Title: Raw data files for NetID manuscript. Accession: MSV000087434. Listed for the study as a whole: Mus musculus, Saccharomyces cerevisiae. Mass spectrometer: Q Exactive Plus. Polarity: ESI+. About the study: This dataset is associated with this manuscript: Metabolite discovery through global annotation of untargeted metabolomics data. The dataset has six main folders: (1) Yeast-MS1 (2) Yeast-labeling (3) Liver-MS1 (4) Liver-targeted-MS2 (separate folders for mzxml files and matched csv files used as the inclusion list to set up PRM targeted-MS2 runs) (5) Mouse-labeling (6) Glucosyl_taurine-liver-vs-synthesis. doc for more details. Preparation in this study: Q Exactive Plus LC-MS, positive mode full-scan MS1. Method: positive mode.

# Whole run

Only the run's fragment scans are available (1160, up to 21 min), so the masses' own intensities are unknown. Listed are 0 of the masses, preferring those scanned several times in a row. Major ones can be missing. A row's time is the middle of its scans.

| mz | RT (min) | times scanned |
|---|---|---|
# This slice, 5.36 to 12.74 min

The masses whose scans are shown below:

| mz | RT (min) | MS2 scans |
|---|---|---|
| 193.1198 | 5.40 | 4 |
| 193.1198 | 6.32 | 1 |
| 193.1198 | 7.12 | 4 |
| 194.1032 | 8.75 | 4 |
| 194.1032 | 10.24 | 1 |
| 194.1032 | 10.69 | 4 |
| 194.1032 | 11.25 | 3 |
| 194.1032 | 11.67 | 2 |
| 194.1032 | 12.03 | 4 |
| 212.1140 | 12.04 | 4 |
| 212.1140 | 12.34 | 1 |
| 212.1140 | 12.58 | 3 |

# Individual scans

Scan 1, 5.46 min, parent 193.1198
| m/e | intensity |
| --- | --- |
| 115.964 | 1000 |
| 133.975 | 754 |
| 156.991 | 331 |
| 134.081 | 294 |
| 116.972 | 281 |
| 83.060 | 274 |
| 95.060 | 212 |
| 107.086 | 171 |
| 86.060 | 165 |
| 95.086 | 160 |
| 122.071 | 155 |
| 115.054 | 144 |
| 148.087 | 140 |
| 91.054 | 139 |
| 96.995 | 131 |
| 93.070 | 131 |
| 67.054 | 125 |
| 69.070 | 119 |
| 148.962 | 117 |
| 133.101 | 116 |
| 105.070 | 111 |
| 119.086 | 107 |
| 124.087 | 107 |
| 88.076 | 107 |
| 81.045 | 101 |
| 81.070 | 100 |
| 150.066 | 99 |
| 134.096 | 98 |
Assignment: Ion formula probably C10H18NaO2+. This spectrum alone may not be enough to confirm it. Some main peaks are unassigned, so the spectrum may be mixed.

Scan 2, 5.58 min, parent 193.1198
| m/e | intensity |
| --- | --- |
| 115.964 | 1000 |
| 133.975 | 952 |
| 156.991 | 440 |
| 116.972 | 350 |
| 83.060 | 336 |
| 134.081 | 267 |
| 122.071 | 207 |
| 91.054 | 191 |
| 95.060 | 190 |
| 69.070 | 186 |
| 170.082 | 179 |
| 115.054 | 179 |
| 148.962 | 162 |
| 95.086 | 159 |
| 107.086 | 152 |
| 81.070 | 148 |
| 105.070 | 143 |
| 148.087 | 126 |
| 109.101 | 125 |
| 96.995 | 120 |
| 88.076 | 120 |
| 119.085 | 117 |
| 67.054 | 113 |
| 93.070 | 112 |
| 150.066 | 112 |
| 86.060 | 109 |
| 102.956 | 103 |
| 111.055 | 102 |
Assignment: Ion formula probably C10H18NaO2+. This scan alone may not settle the call. Some main peaks are unassigned, so the spectrum may be mixed.

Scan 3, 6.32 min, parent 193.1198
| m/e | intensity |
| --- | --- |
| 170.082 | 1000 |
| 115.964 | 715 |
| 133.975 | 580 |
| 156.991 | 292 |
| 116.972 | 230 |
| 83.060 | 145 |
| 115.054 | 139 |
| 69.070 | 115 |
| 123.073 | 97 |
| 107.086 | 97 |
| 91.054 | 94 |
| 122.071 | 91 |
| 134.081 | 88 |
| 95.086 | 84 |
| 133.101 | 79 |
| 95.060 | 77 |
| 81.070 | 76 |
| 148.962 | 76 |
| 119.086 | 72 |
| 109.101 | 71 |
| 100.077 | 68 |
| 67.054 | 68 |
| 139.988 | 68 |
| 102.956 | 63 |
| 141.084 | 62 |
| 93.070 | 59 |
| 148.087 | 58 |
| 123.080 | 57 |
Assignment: Ion formula probably C10H18NaO2+. Some main peaks are unassigned, so the spectrum may be mixed.

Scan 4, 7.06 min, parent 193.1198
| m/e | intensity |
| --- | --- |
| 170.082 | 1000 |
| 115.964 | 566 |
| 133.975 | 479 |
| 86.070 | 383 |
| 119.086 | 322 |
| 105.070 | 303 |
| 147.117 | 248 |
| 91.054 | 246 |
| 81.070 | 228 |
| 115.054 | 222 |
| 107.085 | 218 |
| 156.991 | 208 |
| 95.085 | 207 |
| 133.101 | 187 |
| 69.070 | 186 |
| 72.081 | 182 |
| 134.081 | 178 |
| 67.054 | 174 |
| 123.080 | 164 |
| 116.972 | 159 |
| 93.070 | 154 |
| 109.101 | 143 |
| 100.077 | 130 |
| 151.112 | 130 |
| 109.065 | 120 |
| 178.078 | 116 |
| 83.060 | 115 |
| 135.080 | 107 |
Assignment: Fragments: 119.086 C9H11+, 105.070 C8H9+, 91.054 C7H7+, 81.070 C6H9+. Ion formula probably C10H18NaO2+.

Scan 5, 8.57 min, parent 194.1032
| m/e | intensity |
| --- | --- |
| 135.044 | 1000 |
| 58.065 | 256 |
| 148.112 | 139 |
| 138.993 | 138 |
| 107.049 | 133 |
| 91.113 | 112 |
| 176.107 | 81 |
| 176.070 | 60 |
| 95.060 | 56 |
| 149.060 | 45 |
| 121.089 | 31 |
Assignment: Ion formula probably C8H12N5O+. This spectrum alone may not be enough to confirm it.

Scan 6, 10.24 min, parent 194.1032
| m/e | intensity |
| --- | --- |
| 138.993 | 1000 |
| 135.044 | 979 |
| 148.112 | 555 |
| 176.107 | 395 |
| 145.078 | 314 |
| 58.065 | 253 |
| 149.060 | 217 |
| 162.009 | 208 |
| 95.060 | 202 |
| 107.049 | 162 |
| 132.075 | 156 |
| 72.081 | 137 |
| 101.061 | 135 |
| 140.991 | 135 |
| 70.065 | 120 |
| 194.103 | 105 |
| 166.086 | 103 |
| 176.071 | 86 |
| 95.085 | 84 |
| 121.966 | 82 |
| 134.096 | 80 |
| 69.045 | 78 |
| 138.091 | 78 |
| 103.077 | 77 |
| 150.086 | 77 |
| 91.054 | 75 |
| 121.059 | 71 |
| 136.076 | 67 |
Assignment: Ion formula probably C8H12N5O+. This spectrum alone may not be enough to confirm it.

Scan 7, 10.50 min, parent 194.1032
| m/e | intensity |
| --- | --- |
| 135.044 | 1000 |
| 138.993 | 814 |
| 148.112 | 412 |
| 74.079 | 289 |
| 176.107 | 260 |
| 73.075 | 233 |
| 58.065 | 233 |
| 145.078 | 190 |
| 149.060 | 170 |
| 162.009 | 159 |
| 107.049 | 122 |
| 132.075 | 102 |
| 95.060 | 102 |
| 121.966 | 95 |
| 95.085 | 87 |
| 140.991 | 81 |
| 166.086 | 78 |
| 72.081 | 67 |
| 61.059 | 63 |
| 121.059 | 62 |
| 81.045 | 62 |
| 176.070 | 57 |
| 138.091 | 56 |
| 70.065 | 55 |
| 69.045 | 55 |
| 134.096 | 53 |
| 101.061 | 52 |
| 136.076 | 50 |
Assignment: Ion formula probably C8H12N5O+. This spectrum alone may not be enough to confirm it. Some main peaks are unassigned, so the spectrum may be mixed.

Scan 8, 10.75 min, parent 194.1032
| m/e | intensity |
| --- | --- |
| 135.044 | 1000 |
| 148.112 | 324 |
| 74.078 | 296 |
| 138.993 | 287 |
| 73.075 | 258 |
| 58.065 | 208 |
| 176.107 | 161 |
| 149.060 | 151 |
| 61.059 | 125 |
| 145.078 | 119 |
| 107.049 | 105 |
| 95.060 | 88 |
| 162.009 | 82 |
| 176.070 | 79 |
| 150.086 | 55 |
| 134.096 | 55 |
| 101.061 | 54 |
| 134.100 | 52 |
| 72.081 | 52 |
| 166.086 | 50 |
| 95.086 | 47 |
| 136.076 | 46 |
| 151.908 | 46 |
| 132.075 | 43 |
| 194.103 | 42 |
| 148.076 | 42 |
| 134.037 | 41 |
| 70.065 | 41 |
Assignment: Ion formula probably C8H12N5O+. This spectrum alone may not be enough to confirm it.

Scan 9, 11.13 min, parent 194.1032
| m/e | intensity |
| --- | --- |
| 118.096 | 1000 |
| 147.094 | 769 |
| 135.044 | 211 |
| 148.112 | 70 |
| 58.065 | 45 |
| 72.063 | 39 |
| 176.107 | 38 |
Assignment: Ion formula probably C8H12N5O+. This spectrum alone may not be enough to confirm it. Some main peaks are unassigned, so the spectrum may be mixed.

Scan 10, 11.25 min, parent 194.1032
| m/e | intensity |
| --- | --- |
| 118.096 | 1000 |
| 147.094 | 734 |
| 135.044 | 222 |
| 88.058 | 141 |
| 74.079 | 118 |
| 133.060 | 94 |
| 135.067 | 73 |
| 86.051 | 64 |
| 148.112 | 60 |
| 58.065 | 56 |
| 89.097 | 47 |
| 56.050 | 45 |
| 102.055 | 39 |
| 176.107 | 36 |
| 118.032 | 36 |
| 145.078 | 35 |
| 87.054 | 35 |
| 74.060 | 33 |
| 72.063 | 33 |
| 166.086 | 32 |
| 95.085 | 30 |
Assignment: Ion formula probably C8H12N5O+. This spectrum alone may not be enough to confirm it. Some main peaks are unassigned, so the spectrum may be mixed.

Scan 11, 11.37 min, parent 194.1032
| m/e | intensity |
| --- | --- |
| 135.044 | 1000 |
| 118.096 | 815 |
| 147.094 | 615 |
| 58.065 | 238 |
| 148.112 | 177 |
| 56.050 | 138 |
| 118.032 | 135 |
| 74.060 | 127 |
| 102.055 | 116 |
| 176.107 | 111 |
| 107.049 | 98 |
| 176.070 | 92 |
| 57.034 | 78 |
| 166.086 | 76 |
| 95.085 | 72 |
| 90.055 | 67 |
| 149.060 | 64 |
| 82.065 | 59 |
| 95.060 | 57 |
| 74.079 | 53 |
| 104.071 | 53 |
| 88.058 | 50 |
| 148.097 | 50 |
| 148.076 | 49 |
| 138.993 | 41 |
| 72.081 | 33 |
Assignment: Ion formula probably C7H16NO5+. This spectrum alone may not be enough to confirm it. Some main peaks are unassigned, so the spectrum may be mixed.

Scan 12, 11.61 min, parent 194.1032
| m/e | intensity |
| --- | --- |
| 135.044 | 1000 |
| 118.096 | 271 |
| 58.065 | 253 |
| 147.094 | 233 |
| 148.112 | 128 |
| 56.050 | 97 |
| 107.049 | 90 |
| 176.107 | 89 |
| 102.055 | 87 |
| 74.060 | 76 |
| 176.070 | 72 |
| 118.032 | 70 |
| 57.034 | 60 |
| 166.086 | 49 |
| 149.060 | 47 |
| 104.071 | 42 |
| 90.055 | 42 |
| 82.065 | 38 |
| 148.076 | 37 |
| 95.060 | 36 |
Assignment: Ion formula probably C8H12N5O+. This spectrum alone may not be enough to confirm it.

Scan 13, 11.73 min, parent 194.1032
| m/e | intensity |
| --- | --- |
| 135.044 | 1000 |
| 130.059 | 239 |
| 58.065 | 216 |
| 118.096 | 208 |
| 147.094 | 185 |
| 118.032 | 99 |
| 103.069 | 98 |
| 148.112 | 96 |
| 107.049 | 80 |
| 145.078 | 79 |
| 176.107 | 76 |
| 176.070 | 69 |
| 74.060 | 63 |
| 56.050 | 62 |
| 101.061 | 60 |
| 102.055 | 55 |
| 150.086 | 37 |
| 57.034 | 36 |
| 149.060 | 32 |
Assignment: Ion formula probably C8H12N5O+. This spectrum alone may not be enough to confirm it.

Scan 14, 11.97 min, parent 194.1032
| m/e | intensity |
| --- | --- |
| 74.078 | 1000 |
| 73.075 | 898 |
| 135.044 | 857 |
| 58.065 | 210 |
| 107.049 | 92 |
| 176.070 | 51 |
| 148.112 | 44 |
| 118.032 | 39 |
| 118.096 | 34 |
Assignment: Ion formula C8H12N5O+; adduct and structure open. This scan alone may not settle the call.

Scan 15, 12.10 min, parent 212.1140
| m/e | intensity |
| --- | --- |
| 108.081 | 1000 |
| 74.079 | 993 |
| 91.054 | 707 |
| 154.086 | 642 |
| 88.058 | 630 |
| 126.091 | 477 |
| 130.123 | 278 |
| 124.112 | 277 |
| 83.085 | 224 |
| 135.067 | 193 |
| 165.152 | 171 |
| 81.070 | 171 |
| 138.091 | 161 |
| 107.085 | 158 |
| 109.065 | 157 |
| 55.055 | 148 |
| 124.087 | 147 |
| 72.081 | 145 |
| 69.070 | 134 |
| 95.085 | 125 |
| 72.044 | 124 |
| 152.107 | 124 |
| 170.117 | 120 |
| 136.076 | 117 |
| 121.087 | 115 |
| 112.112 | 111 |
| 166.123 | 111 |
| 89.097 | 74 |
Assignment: Ion formula probably C8H14N5O2+. This ion alone may not settle the call.

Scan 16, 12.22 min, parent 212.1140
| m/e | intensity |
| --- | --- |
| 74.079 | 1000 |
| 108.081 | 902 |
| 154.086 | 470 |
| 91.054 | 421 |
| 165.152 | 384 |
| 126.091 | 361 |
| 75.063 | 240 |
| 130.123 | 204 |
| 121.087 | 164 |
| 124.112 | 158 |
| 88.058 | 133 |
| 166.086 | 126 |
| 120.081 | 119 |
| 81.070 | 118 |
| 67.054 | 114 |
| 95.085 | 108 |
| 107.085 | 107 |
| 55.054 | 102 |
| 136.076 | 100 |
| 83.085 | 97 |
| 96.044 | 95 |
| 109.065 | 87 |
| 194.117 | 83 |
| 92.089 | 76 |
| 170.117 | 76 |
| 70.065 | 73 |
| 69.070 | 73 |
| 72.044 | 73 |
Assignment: Ion formula probably C8H14N5O2+. This ion alone may not settle the call.

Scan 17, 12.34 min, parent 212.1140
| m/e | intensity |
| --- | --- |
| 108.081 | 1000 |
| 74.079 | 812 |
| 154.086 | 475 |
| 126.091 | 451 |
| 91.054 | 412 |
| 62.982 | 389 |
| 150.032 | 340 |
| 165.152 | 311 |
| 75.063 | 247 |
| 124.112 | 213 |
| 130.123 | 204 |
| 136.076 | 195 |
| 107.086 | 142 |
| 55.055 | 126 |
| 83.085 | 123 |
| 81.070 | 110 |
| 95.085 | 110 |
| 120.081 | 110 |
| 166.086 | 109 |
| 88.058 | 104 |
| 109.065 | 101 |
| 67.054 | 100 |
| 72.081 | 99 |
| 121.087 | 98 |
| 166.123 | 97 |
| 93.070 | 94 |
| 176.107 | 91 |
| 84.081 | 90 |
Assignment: Ion formula probably C8H14N5O2+. This ion alone may not settle the call.

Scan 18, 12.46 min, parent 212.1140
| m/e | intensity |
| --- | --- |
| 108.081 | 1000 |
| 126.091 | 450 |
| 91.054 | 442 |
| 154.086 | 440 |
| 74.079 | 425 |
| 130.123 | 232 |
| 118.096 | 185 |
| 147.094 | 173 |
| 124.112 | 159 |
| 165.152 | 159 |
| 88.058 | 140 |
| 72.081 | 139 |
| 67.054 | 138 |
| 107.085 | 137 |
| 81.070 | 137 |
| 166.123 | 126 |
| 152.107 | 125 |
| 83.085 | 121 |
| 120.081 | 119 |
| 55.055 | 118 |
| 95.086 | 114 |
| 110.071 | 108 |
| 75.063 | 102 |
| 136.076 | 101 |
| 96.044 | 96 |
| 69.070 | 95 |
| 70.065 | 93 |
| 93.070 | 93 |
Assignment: Ion formula probably C8H14N5O2+. This ion alone may not settle the call.

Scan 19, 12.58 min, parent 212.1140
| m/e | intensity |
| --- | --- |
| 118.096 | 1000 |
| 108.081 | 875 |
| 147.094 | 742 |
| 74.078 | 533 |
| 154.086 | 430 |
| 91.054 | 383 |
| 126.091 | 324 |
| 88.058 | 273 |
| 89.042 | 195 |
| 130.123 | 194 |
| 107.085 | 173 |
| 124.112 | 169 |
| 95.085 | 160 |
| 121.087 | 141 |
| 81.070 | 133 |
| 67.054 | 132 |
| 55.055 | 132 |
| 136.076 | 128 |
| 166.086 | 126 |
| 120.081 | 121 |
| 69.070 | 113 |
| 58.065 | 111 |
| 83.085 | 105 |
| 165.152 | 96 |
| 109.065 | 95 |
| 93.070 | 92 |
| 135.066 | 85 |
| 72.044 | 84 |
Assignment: Ion formula probably C8H14N5O2+. This ion alone may not settle the call.

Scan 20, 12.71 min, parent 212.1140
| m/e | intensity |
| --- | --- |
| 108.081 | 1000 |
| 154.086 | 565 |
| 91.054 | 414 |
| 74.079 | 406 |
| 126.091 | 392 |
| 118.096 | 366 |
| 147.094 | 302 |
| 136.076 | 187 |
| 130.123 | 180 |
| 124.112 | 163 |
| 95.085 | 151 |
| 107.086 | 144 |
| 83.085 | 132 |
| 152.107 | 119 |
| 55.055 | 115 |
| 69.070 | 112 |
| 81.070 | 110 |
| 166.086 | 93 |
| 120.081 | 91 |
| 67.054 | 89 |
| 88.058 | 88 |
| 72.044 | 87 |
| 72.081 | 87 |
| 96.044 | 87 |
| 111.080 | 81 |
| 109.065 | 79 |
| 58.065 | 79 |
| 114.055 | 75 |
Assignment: Ion formula probably C8H14N5O2+. This ion alone may not settle the call.

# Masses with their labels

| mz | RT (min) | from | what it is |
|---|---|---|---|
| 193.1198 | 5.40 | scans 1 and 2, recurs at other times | tentatively C10H18NaO2+ (the spectrum may be mixed) (perhaps background, or a peak's tail) |
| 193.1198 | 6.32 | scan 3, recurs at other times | tentatively C10H18NaO2+ (the spectrum may be mixed) (perhaps background, or a peak's tail) |
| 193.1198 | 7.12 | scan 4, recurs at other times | tentatively C10H18NaO2+ (perhaps background, or a peak's tail) |
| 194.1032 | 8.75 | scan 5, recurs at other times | tentatively C8H12N5O+ (perhaps background, or a peak's tail) |
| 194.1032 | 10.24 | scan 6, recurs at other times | tentatively C8H12N5O+ (perhaps background, or a peak's tail) |
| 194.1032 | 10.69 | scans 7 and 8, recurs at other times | tentatively C8H12N5O+ (the spectrum may be mixed) (perhaps background, or a peak's tail) |
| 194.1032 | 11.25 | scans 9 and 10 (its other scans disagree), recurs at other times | tentatively C8H12N5O+ (the spectrum may be mixed) (perhaps background, or a peak's tail) |
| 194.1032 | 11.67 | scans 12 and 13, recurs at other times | tentatively C8H12N5O+ (perhaps background, or a peak's tail) |
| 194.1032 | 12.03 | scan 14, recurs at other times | probably C8H12N5O+ (perhaps background, or a peak's tail) |
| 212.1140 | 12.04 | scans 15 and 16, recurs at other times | tentatively C8H14N5O2+ (perhaps background, or a peak's tail) |
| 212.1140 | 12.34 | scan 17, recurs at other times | tentatively C8H14N5O2+ (perhaps background, or a peak's tail) |
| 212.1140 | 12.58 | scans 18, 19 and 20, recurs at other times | tentatively C8H14N5O2+ (perhaps background, or a peak's tail) |